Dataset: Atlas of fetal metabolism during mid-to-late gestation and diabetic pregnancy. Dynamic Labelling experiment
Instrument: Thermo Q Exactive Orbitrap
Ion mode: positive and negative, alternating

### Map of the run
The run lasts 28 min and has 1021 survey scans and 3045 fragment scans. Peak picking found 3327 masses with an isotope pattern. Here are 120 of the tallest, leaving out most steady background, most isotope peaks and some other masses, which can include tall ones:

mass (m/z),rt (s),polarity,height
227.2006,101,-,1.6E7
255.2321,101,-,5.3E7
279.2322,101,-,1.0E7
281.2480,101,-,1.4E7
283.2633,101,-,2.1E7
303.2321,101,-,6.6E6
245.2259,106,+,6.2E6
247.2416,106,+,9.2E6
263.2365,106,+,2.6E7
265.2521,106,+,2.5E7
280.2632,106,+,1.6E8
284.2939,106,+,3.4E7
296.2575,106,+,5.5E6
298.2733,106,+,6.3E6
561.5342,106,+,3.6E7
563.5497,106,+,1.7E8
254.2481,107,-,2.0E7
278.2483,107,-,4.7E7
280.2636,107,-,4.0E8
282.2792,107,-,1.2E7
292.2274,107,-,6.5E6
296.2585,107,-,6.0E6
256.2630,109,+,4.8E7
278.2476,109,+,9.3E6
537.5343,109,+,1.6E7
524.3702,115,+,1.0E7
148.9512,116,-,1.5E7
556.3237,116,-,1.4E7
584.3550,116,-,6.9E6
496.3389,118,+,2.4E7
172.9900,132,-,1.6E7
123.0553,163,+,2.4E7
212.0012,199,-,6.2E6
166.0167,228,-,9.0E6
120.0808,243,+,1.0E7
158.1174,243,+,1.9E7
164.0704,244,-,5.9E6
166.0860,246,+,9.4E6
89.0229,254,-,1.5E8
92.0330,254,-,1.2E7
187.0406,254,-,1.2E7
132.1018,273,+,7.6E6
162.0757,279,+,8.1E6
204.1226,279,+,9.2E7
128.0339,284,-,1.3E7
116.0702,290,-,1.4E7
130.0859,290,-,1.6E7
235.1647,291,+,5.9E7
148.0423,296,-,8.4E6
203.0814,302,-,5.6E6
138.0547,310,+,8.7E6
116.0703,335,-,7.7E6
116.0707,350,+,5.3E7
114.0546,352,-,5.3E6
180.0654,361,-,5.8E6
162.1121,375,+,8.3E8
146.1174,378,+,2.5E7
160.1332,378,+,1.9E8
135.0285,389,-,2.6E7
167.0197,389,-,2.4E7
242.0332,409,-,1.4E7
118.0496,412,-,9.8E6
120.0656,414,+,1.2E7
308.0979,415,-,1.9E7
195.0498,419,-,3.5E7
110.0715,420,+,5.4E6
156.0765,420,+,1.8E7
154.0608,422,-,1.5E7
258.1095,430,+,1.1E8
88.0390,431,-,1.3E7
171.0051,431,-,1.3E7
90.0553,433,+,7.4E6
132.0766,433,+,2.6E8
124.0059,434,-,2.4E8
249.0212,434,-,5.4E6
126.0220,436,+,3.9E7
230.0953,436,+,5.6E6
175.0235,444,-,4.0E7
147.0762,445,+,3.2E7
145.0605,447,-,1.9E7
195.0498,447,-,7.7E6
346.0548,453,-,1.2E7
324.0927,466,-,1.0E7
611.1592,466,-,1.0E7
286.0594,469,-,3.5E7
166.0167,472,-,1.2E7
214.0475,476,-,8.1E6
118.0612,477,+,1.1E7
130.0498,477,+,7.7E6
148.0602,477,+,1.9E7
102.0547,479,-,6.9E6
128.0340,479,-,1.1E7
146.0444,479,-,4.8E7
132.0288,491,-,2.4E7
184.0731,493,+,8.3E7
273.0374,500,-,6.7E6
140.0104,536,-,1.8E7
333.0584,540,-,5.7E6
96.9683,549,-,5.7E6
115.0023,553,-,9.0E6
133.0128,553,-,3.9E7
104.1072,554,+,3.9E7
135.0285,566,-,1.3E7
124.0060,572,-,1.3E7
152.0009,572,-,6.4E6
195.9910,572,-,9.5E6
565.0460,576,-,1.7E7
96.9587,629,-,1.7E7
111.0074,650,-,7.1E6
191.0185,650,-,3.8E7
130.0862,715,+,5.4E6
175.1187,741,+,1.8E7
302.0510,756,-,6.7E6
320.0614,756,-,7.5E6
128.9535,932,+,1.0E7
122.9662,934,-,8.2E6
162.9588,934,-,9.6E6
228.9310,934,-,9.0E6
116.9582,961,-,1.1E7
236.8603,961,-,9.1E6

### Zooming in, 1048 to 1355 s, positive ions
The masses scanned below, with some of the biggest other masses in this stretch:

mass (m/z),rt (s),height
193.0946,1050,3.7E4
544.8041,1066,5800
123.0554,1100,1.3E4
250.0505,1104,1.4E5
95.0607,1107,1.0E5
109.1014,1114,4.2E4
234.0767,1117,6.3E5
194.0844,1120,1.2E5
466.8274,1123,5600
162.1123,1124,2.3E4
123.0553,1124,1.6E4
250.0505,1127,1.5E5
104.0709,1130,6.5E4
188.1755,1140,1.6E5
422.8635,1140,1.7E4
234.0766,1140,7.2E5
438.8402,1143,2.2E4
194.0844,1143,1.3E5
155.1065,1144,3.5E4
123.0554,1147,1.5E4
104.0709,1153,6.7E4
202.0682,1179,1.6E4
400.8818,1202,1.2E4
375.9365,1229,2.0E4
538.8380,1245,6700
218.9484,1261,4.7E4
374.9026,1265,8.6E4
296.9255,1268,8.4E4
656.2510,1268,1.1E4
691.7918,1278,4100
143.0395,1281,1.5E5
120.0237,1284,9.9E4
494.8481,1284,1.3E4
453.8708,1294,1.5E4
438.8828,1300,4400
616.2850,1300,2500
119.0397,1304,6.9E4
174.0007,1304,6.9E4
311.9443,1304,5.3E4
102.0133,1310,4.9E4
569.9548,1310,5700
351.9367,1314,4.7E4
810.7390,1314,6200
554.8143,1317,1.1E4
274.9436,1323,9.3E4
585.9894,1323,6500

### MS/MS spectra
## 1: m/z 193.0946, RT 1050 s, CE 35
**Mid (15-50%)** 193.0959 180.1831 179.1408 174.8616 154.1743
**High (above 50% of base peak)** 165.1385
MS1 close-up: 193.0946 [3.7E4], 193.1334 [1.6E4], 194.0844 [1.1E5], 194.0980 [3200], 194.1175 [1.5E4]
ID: The ion is C8H14N2NaO2+. This ion alone may not settle the call. Some main peaks are unassigned, so the spectrum may be mixed.

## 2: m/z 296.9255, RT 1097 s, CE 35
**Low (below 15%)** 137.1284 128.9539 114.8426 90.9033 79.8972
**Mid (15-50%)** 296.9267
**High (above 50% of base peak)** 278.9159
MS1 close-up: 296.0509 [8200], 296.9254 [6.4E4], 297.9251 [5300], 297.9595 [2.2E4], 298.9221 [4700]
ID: Best ion formula, uncertain: C5H7NaO7PS2+. (p = 0.68).
Peak assignments: 278.9159: C5H5NaO6PS2+ (H2O lost) | 296.9267: C5H7NaO7PS2+ precursor

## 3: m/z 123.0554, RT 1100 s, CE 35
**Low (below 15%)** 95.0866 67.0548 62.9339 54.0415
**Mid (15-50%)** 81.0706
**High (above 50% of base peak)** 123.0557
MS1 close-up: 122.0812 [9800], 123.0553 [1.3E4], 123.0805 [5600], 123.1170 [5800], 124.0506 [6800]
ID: The ion is C6H7N2O+. This scan alone may not settle the call. The spectrum may be mixed.

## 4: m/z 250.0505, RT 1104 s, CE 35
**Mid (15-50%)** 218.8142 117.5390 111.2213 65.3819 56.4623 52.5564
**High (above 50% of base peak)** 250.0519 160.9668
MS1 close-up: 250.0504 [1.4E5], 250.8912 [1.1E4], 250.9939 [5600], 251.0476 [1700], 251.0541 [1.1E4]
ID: The ion is C7H17KNO4S+. This ion alone may not settle the call. Some main peaks are unassigned, so the spectrum may be mixed.

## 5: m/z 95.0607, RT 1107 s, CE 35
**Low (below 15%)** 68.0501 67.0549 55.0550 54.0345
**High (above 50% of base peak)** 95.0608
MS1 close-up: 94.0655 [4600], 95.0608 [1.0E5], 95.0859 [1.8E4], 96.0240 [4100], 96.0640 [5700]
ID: Likely formula C5H6N2 ([M+H]+, ion C5H7N2+). (p = 0.75).
Chance of each structure for C5H6N2 [M+H]+: 18% 2-methylpyrazine, Cc1cnccn1 | 7% 1-Vinylimidazole, C=Cn1ccnc1 | 75% other
Peak assignments: 54.0345: C3H4N+ (C2H3N lost) | 55.0550: C4H7+ (CN2 lost) | 68.0501: C4H6N+ (HCN lost) | 95.0608: C5H7N2+ precursor

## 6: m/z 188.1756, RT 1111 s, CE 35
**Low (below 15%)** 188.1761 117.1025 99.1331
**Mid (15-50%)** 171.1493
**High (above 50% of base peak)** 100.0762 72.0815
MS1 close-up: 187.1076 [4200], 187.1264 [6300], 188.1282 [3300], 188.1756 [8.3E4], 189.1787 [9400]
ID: Likely N1-Acetylspermidine, CC(=O)NCCCNCCCCN or a close isomer (C9H21N3O, [M+H]+). (p = 0.71). Likely class: Carboximidic acids and derivatives.
Chance of each structure for C9H21N3O [M+H]+: 44% N1-Acetylspermidine, CC(=O)NCCCNCCCCN | 56% other
Peak assignments: 72.0815: C4H10N+ (C5H12N2O lost) | 100.0762: C5H10NO+ (C4H12N2 lost) | 117.1025: C5H13N2O+ (C4H9N lost) | 171.1493: C9H19N2O+ (NH3 lost) | 188.1761: C9H22N3O+ precursor

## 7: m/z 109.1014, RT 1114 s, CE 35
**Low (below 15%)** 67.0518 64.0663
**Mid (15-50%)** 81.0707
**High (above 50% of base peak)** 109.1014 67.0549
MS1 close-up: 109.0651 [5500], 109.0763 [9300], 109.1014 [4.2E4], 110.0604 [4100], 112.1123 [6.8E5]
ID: Best ion formula, uncertain: C8H13+. (p = 0.70).
Peak assignments: 67.0549: C5H7+ (C3H6 lost) | 81.0707: C6H9+ (C2H4 lost) | 109.1014: C8H13+ precursor

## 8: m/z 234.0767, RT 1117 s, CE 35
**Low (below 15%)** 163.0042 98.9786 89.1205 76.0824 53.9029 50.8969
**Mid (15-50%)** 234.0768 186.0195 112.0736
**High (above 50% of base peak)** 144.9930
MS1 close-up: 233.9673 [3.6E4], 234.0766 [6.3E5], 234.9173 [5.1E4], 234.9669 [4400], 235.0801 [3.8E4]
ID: [M+Na]+ of C7H17NO4S; best candidate, uncertain: C[N+](C)(CCO)CCCS(=O)(=O)[O-]. (p = 0.53). Likely class: Organic sulfonic acids and derivatives.
Chance of each structure for C7H17NO4S [M+Na]+: 53% C[N+](C)(CCO)CCCS(=O)(=O)[O-] | 47% other
Peak assignments: 112.0736: C4H11NNaO+ (C3H6O3S lost) | 144.9930: C3H6NaO3S+ (C4H11NO lost) | 234.0768: C7H17NNaO4S+ precursor

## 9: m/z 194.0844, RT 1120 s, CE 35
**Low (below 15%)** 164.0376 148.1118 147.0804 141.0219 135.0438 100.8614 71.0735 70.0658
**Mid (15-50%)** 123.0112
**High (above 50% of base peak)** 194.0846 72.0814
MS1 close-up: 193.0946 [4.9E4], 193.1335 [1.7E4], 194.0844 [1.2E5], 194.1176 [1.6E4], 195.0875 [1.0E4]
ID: Best ion formula, uncertain: C7H16NO3S+. (p = 0.77).
Peak assignments: 72.0814: C4H10N+ (C3H6O3S lost) | 123.0112: C3H7O3S+ (C4H9N lost) | 164.0376: C5H10NO3S+ (C2H6 lost) | 194.0846: C7H16NO3S+ precursor

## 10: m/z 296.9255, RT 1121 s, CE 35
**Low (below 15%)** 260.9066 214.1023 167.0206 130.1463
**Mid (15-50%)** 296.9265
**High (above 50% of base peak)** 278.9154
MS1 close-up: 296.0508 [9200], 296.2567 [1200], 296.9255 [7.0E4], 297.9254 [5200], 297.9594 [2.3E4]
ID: Reads as inorganic or metal-containing ion. (p = 0.65)

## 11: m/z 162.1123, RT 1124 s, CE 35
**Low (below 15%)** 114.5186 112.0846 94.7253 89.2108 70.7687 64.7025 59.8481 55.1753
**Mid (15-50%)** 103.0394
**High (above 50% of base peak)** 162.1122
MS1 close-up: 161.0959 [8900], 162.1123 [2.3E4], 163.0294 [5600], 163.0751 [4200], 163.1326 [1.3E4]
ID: The ion is C7H16NO3+. This scan alone may not settle the call.

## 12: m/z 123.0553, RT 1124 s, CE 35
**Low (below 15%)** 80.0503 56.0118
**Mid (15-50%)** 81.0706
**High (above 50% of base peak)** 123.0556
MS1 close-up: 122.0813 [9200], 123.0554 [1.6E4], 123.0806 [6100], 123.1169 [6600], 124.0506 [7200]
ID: Best ion formula, uncertain: C6H7N2O+. The spectrum may be mixed.

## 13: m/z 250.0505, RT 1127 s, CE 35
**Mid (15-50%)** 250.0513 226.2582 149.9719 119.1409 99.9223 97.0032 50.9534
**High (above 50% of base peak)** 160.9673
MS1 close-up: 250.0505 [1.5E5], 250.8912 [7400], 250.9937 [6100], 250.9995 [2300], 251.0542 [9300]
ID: The ion is C7H17KNO4S+. This ion alone may not settle the call. Some main peaks are unassigned, so the spectrum may be mixed.

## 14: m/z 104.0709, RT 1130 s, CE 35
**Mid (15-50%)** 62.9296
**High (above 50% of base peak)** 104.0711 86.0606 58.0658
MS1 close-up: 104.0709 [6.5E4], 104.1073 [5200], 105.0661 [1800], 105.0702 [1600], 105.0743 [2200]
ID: Best ion formula, uncertain: C4H10NO2+. (p = 0.80).
Chance of each structure for C4H9NO2 [M+H]+: 12% 1-[hydroxy(methyl)amino]propan-2-one, CC(=O)CN(C)O | 88% other
Peak assignments: 58.0658: C3H8N+ (CH2O2 lost) | 86.0606: C4H8NO+ (H2O lost) | 104.0711: C4H10NO2+ precursor

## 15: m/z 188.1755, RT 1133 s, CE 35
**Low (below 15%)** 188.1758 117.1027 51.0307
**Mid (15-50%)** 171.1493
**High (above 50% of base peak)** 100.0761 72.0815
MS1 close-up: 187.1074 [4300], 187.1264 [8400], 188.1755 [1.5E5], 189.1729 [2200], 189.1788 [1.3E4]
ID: Likely N1-Acetylspermidine, CC(=O)NCCCNCCCCN or a close isomer (C9H21N3O, [M+H]+). (p = 0.71). Likely class: Carboximidic acids and derivatives.
Chance of each structure for C9H21N3O [M+H]+: 44% N1-Acetylspermidine, CC(=O)NCCCNCCCCN | 56% other
Peak assignments: 72.0815: C4H10N+ (C5H12N2O lost) | 100.0761: C5H10NO+ (C4H12N2 lost) | 117.1027: C5H13N2O+ (C4H9N lost) | 171.1493: C9H19N2O+ (NH3 lost) | 188.1758: C9H22N3O+ precursor

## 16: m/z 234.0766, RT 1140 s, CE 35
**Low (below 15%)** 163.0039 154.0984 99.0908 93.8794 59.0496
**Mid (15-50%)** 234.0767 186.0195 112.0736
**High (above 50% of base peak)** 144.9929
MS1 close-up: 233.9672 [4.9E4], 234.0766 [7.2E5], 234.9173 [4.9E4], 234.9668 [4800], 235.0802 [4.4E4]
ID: [M+Na]+ of C7H17NO4S; best candidate, uncertain: C[N+](C)(CCO)CCCS(=O)(=O)[O-]. (p = 0.53). Likely class: Organic sulfonic acids and derivatives.
Chance of each structure for C7H17NO4S [M+Na]+: 53% C[N+](C)(CCO)CCCS(=O)(=O)[O-] | 47% other
Peak assignments: 112.0736: C4H11NNaO+ (C3H6O3S lost) | 144.9929: C3H6NaO3S+ (C4H11NO lost) | 234.0767: C7H17NNaO4S+ precursor

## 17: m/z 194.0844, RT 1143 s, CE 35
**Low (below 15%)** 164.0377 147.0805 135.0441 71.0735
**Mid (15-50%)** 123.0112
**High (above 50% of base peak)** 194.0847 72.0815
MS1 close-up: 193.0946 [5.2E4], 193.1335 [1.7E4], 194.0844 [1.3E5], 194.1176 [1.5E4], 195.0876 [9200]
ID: Best ion formula, uncertain: C7H16NO3S+. (p = 0.77).
Peak assignments: 72.0815: C4H10N+ (C3H6O3S lost) | 123.0112: C3H7O3S+ (C4H9N lost) | 164.0377: C5H10NO3S+ (C2H6 lost) | 194.0847: C7H16NO3S+ precursor

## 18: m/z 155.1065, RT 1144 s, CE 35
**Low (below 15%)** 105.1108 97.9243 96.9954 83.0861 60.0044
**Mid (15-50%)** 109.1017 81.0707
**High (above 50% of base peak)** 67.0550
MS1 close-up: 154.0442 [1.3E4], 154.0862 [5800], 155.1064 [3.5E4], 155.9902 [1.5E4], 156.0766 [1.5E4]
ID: Likely formula C9H14O2 ([M+H]+, ion C9H15O2+). (p = 0.88).
Peak assignments: 67.0550: C5H7+ (C4H8O2 lost) | 81.0707: C6H9+ (C3H6O2 lost) | 83.0861: C6H11+ (C3H4O2 lost) | 109.1017: C8H13+ (CH2O2 lost)

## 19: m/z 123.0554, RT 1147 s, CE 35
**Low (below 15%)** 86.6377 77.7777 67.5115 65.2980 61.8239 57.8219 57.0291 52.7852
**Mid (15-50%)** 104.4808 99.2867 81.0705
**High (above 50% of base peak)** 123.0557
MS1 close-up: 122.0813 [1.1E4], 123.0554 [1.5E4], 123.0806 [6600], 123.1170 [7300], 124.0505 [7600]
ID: The ion is C6H7N2O+. This scan alone may not settle the call. Some main peaks are unassigned, so the spectrum may be mixed. The spectrum may be mixed.

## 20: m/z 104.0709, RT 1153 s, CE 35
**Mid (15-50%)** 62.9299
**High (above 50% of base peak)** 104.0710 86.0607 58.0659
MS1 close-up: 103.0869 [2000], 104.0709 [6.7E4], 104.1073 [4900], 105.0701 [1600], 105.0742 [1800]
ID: Best ion formula, uncertain: C4H10NO2+. (p = 0.81).
Chance of each structure for C4H9NO2 [M+H]+: 12% 1-amino-1-hydroxybutan-2-one, CCC(=O)C(N)O | 8% 1-[hydroxy(methyl)amino]propan-2-one, CC(=O)CN(C)O | 80% other
Peak assignments: 58.0659: C3H8N+ (CH2O2 lost) | 86.0607: C4H8NO+ (H2O lost) | 104.0710: C4H10NO2+ precursor

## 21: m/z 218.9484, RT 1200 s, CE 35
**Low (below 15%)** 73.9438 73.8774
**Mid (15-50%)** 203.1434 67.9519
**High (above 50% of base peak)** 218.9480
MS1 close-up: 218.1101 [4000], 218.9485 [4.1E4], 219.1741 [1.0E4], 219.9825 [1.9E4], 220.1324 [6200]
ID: Reads as inorganic or metal-containing ion. (p = 0.65)

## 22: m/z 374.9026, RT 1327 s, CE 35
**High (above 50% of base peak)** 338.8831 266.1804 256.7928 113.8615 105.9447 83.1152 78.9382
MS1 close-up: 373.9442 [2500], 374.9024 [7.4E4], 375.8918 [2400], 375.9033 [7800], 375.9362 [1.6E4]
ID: Reads as inorganic or metal-containing ion. (p = 0.65)

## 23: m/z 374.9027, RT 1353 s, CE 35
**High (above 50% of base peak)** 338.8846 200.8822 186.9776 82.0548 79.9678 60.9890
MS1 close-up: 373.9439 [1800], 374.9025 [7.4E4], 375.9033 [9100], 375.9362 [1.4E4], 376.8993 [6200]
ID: Reads as inorganic or metal-containing ion. (p = 0.65)

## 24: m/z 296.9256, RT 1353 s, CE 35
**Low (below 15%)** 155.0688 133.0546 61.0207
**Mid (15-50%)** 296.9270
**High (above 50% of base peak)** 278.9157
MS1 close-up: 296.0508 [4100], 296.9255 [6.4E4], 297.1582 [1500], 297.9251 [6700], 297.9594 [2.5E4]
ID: Best ion formula, uncertain: C5H7NaO7PS2+. This scan alone may not settle the call. (p = 0.70).
Peak assignments: 278.9157: C5H5NaO6PS2+ (H2O lost) | 296.9270: C5H7NaO7PS2+ precursor

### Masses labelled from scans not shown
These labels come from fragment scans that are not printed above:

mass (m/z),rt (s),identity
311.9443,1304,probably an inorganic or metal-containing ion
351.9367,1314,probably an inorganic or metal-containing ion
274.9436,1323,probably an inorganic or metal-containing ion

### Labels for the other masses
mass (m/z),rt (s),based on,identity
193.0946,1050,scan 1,probably C8H14N2NaO2+ (the spectrum may be mixed)
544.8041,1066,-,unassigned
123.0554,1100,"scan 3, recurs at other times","probably C6H7N2O+ (the spectrum may be mixed) (perhaps background, or a peak's tail)"
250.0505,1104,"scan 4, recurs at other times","probably C7H17KNO4S+ (the spectrum may be mixed) (perhaps background, or a peak's tail)"
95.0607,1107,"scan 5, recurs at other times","probably C5H6N2 [M+H]+ (perhaps background, or a peak's tail)"
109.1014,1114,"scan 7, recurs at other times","tentatively C8H13+ (perhaps background, or a peak's tail)"
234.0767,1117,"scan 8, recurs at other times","tentatively C[N+](C)(CCO)CCCS(=O)(=O)[O-], C7H17NO4S [M+Na]+, usually a lab contaminant (perhaps background, or a peak's tail)"
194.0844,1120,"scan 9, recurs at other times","tentatively C7H16NO3S+ (perhaps background, or a peak's tail)"
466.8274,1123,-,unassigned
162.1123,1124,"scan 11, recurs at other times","probably C7H16NO3+ (perhaps background, or a peak's tail)"
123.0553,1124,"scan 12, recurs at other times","tentatively C6H7N2O+ (the spectrum may be mixed) (perhaps background, or a peak's tail)"
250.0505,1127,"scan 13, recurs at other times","probably C7H17KNO4S+ (the spectrum may be mixed) (perhaps background, or a peak's tail)"
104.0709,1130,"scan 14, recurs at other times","tentatively C4H10NO2+ (perhaps background, or a peak's tail)"
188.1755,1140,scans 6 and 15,"likely N1-Acetylspermidine or an isomer, C9H21N3O [M+H]+"
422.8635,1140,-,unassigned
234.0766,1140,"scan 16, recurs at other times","tentatively C[N+](C)(CCO)CCCS(=O)(=O)[O-], C7H17NO4S [M+Na]+, usually a lab contaminant (perhaps background, or a peak's tail)"
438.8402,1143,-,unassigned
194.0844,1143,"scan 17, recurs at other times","tentatively C7H16NO3S+ (perhaps background, or a peak's tail)"
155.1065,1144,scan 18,probably C9H14O2 [M+H]+
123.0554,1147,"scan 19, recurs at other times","probably C6H7N2O+ (the spectrum may be mixed) (perhaps background, or a peak's tail)"
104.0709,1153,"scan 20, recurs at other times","tentatively C4H10NO2+ (perhaps background, or a peak's tail)"
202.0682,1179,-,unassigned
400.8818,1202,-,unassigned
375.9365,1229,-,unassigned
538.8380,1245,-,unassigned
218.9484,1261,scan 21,probably an inorganic or metal-containing ion
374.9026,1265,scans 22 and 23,probably an inorganic or metal-containing ion
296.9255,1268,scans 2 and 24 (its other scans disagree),tentatively C5H7NaO7PS2+
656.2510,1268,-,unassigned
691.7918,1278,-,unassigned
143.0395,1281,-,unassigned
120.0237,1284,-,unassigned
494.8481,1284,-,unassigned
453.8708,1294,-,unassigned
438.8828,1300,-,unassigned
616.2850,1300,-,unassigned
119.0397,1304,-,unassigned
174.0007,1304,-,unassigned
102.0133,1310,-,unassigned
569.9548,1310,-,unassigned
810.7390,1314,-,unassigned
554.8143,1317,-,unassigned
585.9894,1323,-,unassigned